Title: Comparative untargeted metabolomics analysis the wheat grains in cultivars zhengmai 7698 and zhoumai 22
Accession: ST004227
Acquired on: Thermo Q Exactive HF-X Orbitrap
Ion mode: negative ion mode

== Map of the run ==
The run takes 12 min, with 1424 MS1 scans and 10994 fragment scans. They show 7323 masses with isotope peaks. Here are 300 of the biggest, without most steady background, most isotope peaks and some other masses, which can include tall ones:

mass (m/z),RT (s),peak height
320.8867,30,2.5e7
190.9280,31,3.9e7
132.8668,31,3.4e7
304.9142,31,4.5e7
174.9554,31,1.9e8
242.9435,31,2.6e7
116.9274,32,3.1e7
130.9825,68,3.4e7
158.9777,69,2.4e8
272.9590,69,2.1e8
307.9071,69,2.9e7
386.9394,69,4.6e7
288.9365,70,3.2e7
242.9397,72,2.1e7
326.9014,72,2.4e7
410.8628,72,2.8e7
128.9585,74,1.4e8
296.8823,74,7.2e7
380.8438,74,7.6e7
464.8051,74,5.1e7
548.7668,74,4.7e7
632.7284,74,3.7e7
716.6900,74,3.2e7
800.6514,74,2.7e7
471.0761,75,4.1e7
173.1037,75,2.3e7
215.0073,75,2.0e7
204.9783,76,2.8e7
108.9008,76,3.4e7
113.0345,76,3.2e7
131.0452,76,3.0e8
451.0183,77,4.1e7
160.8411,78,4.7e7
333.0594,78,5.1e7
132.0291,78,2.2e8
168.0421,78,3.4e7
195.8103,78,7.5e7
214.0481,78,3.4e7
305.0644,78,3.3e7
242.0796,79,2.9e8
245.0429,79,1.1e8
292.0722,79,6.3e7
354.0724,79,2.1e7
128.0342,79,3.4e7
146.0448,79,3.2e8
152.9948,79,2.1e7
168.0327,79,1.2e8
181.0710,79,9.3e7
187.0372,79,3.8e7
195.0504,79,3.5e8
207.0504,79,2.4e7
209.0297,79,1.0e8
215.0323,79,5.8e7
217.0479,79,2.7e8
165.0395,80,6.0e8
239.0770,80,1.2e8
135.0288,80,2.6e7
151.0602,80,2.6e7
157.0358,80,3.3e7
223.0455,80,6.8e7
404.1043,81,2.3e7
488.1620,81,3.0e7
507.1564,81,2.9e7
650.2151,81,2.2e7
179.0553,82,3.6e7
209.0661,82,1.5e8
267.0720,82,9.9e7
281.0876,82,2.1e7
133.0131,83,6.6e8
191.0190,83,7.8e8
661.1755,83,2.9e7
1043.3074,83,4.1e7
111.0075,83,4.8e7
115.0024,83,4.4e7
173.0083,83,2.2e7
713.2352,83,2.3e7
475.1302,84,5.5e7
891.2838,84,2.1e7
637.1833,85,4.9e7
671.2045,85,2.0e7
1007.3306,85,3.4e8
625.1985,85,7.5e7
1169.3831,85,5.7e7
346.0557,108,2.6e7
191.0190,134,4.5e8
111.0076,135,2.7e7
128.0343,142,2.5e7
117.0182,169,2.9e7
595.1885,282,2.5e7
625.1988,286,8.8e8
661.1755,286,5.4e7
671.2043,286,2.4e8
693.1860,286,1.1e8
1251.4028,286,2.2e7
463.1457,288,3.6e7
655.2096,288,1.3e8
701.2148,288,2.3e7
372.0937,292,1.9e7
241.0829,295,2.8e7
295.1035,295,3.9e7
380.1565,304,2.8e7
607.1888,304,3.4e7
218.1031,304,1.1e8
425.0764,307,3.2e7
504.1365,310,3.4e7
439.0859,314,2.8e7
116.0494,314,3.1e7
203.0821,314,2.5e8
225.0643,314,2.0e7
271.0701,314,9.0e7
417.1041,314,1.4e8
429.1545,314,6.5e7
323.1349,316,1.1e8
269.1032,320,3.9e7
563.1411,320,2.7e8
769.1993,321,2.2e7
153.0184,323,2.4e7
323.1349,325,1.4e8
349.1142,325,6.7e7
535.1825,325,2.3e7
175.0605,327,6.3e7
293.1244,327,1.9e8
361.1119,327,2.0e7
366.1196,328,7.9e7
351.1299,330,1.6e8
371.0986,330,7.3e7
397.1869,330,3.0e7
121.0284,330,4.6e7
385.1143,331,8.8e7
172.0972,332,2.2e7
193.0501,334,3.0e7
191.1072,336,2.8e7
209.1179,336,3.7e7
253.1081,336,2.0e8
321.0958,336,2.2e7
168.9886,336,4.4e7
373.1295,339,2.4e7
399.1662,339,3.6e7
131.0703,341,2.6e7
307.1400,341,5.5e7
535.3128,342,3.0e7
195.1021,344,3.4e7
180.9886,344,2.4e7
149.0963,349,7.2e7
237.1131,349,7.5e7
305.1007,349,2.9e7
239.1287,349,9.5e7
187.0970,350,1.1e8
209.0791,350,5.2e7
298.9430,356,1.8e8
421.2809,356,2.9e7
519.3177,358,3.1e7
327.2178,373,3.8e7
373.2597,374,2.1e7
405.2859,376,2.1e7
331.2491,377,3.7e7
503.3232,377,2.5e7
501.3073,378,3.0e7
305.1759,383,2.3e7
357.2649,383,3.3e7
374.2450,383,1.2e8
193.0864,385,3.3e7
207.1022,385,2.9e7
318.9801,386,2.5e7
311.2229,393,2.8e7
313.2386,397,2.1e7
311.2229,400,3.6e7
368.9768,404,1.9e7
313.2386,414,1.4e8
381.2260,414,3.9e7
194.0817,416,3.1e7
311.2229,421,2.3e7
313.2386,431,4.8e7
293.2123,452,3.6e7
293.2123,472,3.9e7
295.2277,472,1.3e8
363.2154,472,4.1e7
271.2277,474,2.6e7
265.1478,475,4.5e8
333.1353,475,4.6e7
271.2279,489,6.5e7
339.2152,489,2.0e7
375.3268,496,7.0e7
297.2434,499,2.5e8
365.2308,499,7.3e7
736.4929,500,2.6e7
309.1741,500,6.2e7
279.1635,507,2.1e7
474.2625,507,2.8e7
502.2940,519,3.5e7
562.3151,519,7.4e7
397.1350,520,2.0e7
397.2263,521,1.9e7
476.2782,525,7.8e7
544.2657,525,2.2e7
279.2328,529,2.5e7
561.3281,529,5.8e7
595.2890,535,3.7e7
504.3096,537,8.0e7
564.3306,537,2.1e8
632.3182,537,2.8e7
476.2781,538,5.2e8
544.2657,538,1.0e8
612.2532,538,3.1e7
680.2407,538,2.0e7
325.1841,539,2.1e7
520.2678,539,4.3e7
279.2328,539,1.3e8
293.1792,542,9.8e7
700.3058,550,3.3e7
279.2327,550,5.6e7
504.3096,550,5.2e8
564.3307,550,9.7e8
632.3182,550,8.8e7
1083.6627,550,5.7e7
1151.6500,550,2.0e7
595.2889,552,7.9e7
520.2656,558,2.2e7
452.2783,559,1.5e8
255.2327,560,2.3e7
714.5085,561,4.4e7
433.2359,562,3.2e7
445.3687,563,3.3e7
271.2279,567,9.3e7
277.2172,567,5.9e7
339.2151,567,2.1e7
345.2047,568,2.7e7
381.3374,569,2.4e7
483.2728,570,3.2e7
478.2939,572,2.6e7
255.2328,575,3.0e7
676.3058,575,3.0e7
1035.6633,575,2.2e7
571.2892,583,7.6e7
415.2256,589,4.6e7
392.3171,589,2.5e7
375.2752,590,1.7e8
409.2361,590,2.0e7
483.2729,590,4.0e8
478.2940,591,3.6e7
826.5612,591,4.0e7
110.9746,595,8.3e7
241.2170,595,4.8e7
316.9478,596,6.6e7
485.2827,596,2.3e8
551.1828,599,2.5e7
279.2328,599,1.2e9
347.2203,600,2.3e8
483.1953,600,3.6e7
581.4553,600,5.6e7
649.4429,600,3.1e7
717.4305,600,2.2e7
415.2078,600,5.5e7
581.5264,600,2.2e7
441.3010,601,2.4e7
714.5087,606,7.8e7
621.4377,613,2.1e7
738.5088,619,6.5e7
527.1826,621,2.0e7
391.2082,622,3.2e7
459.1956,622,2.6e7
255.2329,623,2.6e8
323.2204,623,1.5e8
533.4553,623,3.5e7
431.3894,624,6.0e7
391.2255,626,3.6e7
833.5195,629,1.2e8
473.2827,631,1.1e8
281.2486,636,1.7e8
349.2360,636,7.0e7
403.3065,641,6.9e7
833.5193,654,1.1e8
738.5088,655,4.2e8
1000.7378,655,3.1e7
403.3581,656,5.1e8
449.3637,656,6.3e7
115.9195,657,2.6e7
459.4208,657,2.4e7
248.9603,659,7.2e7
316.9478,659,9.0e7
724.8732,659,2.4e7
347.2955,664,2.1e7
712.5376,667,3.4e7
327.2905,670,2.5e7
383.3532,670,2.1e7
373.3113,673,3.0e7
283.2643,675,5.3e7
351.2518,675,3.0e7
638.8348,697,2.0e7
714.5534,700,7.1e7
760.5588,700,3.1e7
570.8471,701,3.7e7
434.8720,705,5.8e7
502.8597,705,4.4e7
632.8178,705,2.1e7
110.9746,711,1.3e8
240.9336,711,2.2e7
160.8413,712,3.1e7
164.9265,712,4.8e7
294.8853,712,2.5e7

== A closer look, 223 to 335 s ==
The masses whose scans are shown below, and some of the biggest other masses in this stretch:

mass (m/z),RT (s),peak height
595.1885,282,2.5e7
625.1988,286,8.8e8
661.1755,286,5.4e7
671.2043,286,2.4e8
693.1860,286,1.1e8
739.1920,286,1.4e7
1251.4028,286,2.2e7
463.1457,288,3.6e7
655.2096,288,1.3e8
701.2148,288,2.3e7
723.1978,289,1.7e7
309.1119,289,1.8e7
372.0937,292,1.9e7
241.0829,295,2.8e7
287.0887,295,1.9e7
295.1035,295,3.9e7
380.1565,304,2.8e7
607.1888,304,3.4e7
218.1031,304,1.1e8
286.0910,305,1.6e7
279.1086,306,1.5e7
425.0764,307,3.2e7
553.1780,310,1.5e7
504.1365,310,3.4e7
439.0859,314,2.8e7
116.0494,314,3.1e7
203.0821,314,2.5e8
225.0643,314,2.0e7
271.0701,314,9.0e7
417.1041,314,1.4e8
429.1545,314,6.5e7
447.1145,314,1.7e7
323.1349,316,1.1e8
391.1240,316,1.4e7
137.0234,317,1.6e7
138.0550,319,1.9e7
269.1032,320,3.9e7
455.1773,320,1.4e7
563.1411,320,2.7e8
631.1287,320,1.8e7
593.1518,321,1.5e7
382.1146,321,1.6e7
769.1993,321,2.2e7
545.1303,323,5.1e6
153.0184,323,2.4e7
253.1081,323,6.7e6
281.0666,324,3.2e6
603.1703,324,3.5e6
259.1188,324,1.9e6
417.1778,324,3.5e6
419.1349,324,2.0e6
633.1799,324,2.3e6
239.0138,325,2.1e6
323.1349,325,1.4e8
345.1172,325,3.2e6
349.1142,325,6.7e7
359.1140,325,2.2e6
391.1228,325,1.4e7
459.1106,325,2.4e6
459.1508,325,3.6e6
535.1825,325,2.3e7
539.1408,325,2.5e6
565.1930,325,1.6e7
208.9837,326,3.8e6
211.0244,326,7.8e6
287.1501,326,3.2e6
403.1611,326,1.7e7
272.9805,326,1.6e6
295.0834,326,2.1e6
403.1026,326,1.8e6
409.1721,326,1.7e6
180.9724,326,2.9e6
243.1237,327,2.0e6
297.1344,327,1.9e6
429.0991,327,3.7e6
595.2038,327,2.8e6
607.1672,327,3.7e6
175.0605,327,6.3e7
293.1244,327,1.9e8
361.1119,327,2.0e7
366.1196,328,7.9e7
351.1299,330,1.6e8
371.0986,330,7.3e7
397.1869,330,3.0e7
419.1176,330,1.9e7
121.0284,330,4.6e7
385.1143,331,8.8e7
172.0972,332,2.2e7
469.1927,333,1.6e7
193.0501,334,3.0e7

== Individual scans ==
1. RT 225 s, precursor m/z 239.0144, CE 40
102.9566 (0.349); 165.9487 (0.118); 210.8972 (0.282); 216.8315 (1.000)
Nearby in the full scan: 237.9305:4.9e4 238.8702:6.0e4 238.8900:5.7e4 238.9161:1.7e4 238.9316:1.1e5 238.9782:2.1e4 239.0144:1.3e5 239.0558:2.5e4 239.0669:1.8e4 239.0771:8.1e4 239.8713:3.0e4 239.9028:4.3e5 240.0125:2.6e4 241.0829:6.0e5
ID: Reads as inorganic or metal-containing ion. The spectrum may be mixed.

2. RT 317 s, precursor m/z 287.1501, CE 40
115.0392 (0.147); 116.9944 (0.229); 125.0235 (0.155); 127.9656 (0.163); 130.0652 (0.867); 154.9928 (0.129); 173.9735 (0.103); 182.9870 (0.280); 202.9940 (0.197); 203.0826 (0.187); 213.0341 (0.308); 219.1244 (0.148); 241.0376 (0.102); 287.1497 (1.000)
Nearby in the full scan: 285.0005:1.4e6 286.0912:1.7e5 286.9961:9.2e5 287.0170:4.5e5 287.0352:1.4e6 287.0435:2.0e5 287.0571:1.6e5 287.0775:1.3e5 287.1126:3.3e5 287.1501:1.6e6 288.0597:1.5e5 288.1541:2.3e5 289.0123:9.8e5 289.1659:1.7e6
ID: Not annotated. The spectrum may be mixed.

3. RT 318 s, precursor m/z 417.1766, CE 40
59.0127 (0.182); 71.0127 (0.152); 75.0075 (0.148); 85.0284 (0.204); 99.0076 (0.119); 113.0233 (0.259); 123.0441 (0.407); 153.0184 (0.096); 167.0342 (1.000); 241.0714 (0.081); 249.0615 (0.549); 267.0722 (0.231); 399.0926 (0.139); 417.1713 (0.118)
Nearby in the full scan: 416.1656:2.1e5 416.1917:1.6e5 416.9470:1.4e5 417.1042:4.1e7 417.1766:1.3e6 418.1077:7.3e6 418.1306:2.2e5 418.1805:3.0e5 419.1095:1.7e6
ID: Best ion formula, uncertain: C19H29O10-. This ion alone may not settle the call. The spectrum may be mixed.
Fragment ions:
417.1713 precursor
167.0342 C8H7O4-
153.0184 C7H5O4-
123.0441 C7H7O2-
113.0233 C5H5O3-
99.0076 C4H3O3-
85.0284 C4H5O2-
75.0075 C2H3O3-
71.0127 C3H3O2-
59.0127 C2H3O2-

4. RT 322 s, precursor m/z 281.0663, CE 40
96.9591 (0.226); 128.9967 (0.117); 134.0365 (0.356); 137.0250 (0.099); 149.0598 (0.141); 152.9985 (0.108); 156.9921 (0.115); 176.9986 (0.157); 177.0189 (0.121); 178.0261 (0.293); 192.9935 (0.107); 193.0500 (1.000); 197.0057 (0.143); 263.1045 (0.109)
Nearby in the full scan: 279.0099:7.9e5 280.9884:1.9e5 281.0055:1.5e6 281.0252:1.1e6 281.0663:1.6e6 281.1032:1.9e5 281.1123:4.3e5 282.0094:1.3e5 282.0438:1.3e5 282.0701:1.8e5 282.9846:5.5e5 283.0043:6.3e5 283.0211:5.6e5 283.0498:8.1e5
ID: The ion is C13H13O7-.
Fragment ions:
193.0500 C10H9O4- (loss of C3H4O3)
178.0261 C9H6O4-•
177.0189 C9H5O4-
149.0598 C9H9O2-
134.0365 C8H6O2-•

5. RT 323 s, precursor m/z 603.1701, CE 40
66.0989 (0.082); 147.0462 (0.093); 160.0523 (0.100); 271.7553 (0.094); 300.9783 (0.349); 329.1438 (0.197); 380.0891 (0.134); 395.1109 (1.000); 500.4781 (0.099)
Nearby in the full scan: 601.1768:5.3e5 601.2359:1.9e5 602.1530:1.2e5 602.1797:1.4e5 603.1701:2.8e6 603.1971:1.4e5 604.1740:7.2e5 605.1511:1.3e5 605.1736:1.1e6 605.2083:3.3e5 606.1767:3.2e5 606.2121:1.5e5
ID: Likely formula C27H34O14 ([M+Na-2H]-, ion C27H32NaO14-). This ion alone may not settle the call.
Fragment ions:
395.1109 C22H19O7-
329.1438 C12H25O10-
300.9783 C8H6NaO11-
160.0523 C10H8O2-•

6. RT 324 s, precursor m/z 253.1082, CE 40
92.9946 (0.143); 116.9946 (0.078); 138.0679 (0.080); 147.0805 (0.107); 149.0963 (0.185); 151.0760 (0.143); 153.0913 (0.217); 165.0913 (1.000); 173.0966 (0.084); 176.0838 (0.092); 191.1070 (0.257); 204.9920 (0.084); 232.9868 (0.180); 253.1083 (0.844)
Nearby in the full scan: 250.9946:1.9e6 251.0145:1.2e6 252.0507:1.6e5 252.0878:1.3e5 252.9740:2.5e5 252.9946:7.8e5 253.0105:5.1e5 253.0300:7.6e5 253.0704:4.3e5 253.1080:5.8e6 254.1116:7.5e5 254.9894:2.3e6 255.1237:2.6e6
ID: Ranked ion formulas (unconfirmed): C13H17O5- 0.89. The first would be C13H18O5 as [M-H]-. Assuming C13H17O5-: peaks explained: 191.1070 C12H15O2-, 173.0966 C12H13O-, 165.0913 C10H13O2-, 153.0913 C9H13O2-, 151.0760 C9H11O2-, 149.0963 C10H13O-, 147.0805 C10H11O-.

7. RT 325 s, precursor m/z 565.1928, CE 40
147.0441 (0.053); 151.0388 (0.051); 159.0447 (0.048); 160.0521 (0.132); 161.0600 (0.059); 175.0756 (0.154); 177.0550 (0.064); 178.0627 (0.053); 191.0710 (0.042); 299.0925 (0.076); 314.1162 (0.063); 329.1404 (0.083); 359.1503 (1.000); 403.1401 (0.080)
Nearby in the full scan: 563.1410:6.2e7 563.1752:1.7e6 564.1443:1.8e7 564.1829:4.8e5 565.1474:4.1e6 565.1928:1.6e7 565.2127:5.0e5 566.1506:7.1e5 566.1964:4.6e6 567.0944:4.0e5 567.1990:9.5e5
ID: Likely formula C27H34O13 ([M-H]-, ion C27H33O13-).

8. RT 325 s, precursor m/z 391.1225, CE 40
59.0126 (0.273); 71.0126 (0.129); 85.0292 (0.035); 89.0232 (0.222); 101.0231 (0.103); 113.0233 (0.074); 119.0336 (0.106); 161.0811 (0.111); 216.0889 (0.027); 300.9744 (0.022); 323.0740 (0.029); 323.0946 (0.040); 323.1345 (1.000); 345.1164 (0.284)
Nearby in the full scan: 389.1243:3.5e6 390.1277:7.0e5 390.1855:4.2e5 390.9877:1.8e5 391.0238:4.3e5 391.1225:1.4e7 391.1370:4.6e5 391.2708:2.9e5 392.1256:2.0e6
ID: The ion is C14H24NaO11-. This ion alone may not settle the call.

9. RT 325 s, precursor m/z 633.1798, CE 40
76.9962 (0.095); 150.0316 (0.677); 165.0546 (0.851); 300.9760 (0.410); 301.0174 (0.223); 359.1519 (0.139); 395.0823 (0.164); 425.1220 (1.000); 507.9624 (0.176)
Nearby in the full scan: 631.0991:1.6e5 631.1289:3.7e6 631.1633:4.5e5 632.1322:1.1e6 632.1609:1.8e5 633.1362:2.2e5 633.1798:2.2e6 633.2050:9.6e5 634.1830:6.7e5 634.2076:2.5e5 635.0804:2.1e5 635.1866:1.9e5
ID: Elutes with scan 7, and together they fit one molecule, C27H34O13, as [M-H]- there and [M-H+HCOONa]- here. That would make the ion C28H34NaO15-.
Fragment ions:
425.1220 C23H21O8-
359.1519 C13H27O11-
301.0174 C11H9O10-
165.0546 C9H9O3-
150.0316 C8H6O3-•

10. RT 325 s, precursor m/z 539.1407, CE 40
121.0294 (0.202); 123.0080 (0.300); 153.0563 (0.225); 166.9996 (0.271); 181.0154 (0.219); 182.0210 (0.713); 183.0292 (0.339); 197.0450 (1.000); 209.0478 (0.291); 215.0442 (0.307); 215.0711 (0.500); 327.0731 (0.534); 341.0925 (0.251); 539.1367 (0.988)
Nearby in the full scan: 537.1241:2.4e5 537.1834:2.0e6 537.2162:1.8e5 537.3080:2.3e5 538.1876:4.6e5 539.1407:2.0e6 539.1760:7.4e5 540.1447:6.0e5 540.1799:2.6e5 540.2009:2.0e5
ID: The ion is C24H27O14-.

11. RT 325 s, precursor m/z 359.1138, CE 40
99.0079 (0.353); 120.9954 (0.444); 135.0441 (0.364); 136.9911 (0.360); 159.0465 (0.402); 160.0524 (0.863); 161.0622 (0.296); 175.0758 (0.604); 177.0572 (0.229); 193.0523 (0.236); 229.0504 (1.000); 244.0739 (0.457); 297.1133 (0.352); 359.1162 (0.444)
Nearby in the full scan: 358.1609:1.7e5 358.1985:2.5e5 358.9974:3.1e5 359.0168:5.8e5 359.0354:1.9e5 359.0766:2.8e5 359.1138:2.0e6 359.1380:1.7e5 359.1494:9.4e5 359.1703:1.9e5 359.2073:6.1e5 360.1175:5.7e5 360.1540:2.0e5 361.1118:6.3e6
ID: Best ion formula, uncertain: C19H19O7-. This ion alone may not settle the call. The spectrum may be mixed.

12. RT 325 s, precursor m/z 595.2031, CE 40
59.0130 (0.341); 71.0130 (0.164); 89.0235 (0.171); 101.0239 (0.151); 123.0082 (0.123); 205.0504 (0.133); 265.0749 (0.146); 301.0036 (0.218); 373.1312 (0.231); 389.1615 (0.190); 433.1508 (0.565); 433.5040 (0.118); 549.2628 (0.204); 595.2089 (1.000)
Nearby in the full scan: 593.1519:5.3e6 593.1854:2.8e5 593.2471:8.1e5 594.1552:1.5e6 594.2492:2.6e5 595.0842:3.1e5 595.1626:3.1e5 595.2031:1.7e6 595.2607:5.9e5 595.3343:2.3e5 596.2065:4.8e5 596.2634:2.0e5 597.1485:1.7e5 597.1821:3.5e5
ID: Unknown.

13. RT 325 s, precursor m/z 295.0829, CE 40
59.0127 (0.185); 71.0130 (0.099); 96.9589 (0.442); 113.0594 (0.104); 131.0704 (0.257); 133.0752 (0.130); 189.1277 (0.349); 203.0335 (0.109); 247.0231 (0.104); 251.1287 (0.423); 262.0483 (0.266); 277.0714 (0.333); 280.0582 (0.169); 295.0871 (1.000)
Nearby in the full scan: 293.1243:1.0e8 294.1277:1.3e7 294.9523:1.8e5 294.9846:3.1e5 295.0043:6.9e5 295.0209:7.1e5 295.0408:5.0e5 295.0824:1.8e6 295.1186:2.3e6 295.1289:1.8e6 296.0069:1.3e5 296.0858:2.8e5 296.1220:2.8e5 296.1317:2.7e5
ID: Mass differences fit H2O to 277.0714. The spectrum may be mixed.

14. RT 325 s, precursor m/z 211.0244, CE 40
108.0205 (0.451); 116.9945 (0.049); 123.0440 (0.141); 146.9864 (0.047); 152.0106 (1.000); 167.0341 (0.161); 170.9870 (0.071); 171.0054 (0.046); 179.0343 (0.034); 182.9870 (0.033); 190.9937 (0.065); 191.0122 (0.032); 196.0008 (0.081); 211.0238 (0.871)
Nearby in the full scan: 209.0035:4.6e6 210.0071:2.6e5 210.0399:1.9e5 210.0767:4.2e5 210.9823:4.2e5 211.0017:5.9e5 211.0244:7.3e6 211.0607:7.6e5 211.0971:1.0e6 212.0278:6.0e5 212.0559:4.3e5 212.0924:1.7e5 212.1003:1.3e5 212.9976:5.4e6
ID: The ion is C9H7O6-. Class: Benzene and substituted derivatives.
Fragment ions:
211.0238 precursor
167.0341 C8H7O4- (loss of CO2)
152.0106 C7H4O4-•
123.0440 C7H7O2- (loss of C2O4)
108.0205 C6H4O2-•

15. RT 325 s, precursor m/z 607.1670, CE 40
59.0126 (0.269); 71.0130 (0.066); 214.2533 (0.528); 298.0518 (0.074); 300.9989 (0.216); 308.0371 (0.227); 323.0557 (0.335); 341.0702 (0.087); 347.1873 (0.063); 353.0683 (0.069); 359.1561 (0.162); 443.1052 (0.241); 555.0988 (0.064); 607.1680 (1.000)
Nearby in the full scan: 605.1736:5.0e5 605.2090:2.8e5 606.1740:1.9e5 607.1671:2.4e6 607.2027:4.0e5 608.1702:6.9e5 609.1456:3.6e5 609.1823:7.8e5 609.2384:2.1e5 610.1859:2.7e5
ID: No annotation.

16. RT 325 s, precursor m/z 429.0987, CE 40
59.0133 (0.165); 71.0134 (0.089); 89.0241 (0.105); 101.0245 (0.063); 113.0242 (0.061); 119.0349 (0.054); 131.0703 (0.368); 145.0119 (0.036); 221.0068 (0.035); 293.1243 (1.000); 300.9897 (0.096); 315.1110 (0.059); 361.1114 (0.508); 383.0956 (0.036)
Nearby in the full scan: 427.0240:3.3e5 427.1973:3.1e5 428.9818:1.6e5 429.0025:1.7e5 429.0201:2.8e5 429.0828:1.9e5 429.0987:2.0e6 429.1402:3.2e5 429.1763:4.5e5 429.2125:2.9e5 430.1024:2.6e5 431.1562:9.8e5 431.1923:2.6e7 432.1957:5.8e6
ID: Unknown.

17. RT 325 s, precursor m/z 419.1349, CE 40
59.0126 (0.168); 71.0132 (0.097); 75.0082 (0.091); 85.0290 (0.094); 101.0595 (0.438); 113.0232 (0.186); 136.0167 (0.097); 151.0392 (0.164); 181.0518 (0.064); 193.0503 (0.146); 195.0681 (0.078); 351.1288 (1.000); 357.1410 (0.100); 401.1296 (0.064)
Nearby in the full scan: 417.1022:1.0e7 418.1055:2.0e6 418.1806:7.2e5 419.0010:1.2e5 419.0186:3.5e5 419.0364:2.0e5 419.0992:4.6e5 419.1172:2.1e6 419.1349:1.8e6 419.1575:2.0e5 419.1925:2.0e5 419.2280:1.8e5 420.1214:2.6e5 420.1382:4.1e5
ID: The ion is C21H23O9-. A better scan would help confirm this. The spectrum may be mixed.

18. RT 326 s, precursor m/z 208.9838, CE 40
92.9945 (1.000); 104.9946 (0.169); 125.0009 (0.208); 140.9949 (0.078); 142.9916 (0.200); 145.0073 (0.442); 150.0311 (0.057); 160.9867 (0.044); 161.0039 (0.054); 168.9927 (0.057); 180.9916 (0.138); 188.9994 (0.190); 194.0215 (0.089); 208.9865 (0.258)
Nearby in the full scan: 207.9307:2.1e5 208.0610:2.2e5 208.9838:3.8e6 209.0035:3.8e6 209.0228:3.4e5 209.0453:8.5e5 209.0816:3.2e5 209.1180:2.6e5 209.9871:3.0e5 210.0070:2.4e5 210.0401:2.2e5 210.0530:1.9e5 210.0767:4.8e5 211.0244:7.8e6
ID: Best ion formula, uncertain: C5F7O-. This ion alone may not settle the call. The spectrum may be mixed.
Fragment ions:
142.9916 C4F5- (loss of CF2O)
104.9946 C4F3-
92.9945 C3F3-

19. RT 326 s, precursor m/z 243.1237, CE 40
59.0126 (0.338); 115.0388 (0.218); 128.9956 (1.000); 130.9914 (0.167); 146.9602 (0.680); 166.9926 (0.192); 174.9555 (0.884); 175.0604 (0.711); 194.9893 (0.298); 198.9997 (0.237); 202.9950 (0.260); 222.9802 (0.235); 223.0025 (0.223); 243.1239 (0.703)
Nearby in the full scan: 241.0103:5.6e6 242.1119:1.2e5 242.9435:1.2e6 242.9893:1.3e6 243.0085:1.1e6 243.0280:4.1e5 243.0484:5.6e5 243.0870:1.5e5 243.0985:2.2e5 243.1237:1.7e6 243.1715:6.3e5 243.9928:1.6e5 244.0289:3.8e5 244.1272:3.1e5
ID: Mass differences fit C5H8 to 175.0604. The spectrum may be mixed.

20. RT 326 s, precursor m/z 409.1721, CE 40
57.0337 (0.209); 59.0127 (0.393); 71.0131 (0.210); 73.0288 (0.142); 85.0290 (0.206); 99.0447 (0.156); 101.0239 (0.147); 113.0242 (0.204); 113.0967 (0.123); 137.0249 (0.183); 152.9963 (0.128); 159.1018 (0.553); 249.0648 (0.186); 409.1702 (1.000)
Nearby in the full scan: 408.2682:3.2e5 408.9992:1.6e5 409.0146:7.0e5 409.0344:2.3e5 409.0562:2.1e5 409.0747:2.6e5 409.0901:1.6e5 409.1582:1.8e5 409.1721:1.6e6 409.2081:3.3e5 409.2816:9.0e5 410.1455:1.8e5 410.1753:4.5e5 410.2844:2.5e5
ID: No confident match or formula. The spectrum may be mixed.

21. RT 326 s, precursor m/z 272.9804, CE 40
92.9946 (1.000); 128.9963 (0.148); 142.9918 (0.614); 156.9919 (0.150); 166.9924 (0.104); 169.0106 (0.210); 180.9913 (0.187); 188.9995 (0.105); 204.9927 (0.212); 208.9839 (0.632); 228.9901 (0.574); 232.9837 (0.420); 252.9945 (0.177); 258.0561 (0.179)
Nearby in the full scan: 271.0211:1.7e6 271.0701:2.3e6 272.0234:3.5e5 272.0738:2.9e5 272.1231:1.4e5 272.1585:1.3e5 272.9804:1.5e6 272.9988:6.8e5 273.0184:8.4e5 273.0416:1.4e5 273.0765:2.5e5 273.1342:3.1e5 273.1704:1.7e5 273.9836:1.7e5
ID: Mass differences fit CO2 to 228.9901. The spectrum may be mixed.

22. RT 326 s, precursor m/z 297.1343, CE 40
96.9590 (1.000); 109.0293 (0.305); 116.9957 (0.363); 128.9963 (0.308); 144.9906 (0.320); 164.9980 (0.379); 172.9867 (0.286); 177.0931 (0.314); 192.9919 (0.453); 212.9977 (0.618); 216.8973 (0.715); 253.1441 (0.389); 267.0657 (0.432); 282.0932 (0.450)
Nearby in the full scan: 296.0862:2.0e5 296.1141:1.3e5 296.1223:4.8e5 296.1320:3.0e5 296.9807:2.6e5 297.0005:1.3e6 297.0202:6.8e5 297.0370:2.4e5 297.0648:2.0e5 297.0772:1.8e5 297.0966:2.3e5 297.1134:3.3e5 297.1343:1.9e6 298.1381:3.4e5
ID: No annotation. The spectrum may be mixed.

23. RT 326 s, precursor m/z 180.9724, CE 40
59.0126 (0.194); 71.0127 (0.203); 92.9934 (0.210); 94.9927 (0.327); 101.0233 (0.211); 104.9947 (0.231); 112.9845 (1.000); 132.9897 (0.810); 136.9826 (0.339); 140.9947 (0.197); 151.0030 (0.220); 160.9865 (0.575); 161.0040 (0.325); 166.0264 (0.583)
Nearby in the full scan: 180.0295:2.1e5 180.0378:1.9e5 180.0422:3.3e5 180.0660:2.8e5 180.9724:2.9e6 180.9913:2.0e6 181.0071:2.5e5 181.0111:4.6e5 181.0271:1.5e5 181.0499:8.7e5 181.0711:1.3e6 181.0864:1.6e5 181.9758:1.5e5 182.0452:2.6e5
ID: Mass differences fit CO2 to 136.9826. The spectrum may be mixed.

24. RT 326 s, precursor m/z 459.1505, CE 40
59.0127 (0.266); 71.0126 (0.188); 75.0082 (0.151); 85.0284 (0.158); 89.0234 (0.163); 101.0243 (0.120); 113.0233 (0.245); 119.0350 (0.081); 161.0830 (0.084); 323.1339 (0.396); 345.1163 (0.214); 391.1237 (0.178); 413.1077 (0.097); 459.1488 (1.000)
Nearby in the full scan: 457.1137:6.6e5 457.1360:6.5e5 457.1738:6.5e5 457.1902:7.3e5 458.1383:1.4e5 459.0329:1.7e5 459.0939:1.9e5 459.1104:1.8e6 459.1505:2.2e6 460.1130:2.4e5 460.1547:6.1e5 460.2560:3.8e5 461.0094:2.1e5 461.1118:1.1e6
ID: The ion is C20H27O12-.
Fragment ions:
459.1488 precursor
413.1077 C18H21O11- (loss of C2H6O)
345.1163 C15H21O9-
119.0350 C4H7O4-
113.0233 C5H5O3-
101.0243 C4H5O3-
89.0234 C3H5O3-
85.0284 C4H5O2-
75.0082 C2H3O3-
71.0126 C3H3O2-
59.0127 C2H3O2-

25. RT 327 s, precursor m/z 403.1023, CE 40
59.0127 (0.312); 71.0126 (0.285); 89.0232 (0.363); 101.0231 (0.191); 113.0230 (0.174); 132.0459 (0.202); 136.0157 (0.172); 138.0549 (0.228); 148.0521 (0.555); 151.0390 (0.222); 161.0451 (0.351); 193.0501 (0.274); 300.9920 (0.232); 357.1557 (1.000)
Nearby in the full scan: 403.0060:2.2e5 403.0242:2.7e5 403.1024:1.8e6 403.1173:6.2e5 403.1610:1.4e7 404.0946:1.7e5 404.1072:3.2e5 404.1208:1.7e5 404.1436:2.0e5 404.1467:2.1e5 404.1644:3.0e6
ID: Best ion formula, uncertain: C20H19O9-. This ion alone may not settle the call. The spectrum may be mixed.
Fragment ions:
193.0501 C10H9O4-
161.0451 C6H9O5-
151.0390 C8H7O3-
148.0521 C9H8O2-•
136.0157 C7H4O3-•
113.0230 C5H5O3-
101.0231 C4H5O3-
89.0232 C3H5O3-
71.0126 C3H3O2-
59.0127 C2H3O2-

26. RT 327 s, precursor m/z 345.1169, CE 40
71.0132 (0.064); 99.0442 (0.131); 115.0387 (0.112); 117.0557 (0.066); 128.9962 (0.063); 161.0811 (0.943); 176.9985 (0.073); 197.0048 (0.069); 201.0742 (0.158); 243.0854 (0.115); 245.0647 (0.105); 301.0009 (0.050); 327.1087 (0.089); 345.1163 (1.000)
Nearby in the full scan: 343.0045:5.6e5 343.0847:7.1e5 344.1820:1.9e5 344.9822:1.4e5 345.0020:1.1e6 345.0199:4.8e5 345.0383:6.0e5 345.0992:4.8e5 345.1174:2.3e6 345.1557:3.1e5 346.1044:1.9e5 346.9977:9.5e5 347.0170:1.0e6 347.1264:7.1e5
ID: Unknown. The spectrum may be mixed.

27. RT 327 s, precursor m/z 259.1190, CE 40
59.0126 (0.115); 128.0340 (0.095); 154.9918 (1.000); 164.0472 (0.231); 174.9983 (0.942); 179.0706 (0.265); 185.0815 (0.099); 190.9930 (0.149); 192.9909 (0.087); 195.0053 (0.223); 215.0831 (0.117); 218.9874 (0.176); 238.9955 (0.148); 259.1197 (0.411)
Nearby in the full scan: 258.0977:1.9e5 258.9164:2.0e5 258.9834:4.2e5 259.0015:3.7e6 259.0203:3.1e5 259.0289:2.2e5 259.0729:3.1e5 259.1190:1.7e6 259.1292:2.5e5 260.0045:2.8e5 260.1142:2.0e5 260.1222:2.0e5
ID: Best ion formula, uncertain: C12H19O6-. A better scan would help confirm this. Much of the strong signal is not assigned to this ion. The spectrum may be mixed.

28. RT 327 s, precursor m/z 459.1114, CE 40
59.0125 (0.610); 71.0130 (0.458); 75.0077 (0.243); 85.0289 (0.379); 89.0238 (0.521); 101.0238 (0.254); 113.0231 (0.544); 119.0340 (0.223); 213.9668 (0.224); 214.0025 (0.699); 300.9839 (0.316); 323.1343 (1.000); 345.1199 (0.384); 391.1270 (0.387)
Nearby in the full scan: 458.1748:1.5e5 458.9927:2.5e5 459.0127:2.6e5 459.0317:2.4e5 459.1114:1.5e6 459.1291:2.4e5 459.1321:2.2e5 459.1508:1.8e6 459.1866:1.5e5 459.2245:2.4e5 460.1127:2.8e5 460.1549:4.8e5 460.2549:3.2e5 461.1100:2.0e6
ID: Unknown. The spectrum may be mixed.

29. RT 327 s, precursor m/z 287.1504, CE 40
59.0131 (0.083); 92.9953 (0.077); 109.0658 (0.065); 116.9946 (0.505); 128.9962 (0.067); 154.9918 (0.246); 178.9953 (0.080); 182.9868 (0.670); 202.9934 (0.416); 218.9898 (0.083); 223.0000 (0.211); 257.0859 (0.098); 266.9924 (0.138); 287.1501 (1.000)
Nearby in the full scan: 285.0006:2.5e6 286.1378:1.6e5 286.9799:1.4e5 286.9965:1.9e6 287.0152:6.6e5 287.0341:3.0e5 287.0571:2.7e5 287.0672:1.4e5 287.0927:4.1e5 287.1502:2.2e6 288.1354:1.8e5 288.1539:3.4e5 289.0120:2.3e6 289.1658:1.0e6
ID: Unknown. The spectrum may be mixed.

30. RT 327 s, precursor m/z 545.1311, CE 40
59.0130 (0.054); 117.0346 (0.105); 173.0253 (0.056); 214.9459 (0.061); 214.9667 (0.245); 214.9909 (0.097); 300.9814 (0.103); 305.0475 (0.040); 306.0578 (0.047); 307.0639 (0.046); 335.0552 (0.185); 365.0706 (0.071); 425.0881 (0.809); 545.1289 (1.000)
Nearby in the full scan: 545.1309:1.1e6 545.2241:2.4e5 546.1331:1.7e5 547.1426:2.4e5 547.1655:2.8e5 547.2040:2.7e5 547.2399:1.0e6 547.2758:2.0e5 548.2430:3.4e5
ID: Likely formula C26H26O13 ([M-H]-, ion C26H25O13-).

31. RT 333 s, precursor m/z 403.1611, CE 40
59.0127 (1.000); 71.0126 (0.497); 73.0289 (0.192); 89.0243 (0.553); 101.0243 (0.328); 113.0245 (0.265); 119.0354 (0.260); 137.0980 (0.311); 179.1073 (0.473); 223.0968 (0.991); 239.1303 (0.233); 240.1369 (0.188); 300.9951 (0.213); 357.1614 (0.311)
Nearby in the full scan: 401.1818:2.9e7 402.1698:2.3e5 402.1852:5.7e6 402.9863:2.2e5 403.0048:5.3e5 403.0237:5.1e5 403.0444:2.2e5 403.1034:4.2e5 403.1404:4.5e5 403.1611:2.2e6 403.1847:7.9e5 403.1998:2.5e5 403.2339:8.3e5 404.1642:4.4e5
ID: The ion is C18H27O10-.
Fragment ions:
223.0968 C12H15O4-
179.1073 C11H15O2-
113.0245 C5H5O3-
101.0243 C4H5O3-
89.0243 C3H5O3-
73.0289 C3H5O2-
71.0126 C3H3O2-
59.0127 C2H3O2-

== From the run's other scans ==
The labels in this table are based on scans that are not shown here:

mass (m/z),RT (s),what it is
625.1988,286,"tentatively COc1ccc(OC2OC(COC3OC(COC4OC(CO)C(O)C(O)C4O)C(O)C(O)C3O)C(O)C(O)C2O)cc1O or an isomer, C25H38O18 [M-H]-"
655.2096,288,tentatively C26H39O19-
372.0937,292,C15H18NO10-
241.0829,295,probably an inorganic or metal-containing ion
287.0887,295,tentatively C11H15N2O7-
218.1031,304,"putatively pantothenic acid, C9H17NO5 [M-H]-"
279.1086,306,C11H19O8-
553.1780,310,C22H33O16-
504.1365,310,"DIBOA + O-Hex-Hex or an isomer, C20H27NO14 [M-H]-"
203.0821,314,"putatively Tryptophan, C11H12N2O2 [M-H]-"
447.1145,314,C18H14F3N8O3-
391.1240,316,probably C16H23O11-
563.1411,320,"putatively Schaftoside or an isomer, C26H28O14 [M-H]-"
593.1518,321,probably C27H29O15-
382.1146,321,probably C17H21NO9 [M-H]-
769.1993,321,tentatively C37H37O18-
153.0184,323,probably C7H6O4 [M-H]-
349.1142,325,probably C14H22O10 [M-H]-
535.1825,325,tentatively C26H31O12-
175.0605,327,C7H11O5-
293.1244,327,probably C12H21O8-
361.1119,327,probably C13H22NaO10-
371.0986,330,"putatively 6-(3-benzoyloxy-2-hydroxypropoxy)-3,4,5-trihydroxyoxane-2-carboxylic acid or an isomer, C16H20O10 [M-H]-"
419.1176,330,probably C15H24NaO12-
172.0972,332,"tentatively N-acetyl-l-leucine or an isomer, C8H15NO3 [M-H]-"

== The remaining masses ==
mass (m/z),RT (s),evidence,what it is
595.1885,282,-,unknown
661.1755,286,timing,probably [M+Cl]- of the molecule that gives 625.1988 (C25H38O18)
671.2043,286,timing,probably [M+HCOO]- of the molecule that gives 625.1988 (C25H38O18)
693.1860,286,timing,probably [M-H+HCOONa]- of the molecule that gives 625.1988 (C25H38O18)
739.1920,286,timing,probably [M+CF3COO]- of the molecule that gives 625.1988 (C25H38O18)
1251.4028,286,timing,probably [2M-H]- of the molecule that gives 625.1988 (C25H38O18)
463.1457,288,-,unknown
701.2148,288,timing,probably [M+HCOO]- of the molecule that gives 655.2096 (tentatively C26H40O19)
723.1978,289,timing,probably [M-H+HCOONa]- of the molecule that gives 655.2096 (tentatively C26H40O19)
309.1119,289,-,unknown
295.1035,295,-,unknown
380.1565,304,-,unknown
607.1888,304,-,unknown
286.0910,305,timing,probably [M-H+HCOONa]- of the molecule that gives 218.1031 (putatively pantothenic acid)
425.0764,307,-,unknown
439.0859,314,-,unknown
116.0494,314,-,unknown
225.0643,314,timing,probably [M+Na-2H]- of the molecule that gives 203.0821 (putatively Tryptophan)
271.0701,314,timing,probably [M-H+HCOONa]- of the molecule that gives 203.0821 (putatively Tryptophan)
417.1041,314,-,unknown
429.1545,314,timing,probably [2M+Na-2H]- of the molecule that gives 203.0821 (putatively Tryptophan)
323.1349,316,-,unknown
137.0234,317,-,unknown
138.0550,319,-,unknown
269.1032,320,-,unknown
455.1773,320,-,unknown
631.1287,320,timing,probably [M-H+HCOONa]- of the molecule that gives 563.1411 (putatively Schaftoside or an isomer)
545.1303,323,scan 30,probably C26H26O13 [M-H]-
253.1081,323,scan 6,unknown
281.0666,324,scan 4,C13H13O7-
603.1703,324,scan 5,probably C27H34O14 [M+Na-2H]-
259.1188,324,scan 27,tentatively C12H19O6- (the spectrum may be mixed)
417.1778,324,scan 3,tentatively C19H29O10- (the spectrum may be mixed)
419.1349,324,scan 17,probably C21H23O9- (the spectrum may be mixed)
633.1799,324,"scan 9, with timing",probably [M-H+HCOONa]- of the molecule that gives 565.1930 (C27H34O13)
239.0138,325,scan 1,probably an inorganic or metal-containing ion
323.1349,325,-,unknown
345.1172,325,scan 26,unknown
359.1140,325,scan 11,tentatively C19H19O7- (the spectrum may be mixed)
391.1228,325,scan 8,probably C14H24NaO11-
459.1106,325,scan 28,unknown
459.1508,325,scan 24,C20H27O12-
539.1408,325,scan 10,probably C24H27O14-
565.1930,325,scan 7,probably C27H34O13 [M-H]-
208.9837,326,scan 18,tentatively C5F7O- (the spectrum may be mixed)
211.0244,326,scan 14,C9H7O6-
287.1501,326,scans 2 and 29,unknown
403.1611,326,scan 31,C18H27O10-
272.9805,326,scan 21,unknown
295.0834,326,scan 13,unknown
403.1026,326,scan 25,tentatively C20H19O9- (the spectrum may be mixed)
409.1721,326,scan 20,unknown
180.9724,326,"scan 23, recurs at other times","unknown (perhaps background, or a peak's tail)"
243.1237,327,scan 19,unknown
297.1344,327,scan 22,unknown
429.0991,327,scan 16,unknown
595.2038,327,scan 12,unknown
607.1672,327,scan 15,unknown
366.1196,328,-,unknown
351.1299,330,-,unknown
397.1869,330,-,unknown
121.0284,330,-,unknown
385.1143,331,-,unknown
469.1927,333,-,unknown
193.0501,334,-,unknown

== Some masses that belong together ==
- At 286 s, 6 masses probably come from one molecule, tentatively COc1ccc(OC2OC(COC3OC(COC4OC(CO)C(O)C(O)C4O)C(O)C(O)C3O)C(O)C(O)C2O)cc1O or an isomer (C25H38O18): 625.1988 [M-H]-, 671.2043 [M+HCOO]-, 661.1755 [M+Cl]-, 693.1860 [M-H+HCOONa]-, 739.1920 [M+CF3COO]- and 1251.4028 [2M-H]-.
- At 288 s, 3 masses probably come from one molecule, C26H40O19: 655.2096 [M-H]-, 701.2148 [M+HCOO]- and 723.1978 [M-H+HCOONa]-.
- At 304 s, 2 masses probably come from one molecule, putatively pantothenic acid (C9H17NO5): 218.1031 [M-H]- and 286.0910 [M-H+HCOONa]-.
- At 314 s, 4 masses probably come from one molecule, putatively Tryptophan (C11H12N2O2): 203.0821 [M-H]-, 225.0643 [M+Na-2H]-, 271.0701 [M-H+HCOONa]- and 429.1545 [2M+Na-2H]-.
- At 320 s, 2 masses probably come from one molecule, putatively Schaftoside or an isomer (C26H28O14): 563.1411 [M-H]- and 631.1287 [M-H+HCOONa]-.
- At 325 s, 2 masses probably come from one molecule, C27H34O13: 565.1930 [M-H]- and 633.1799 [M-H+HCOONa]-.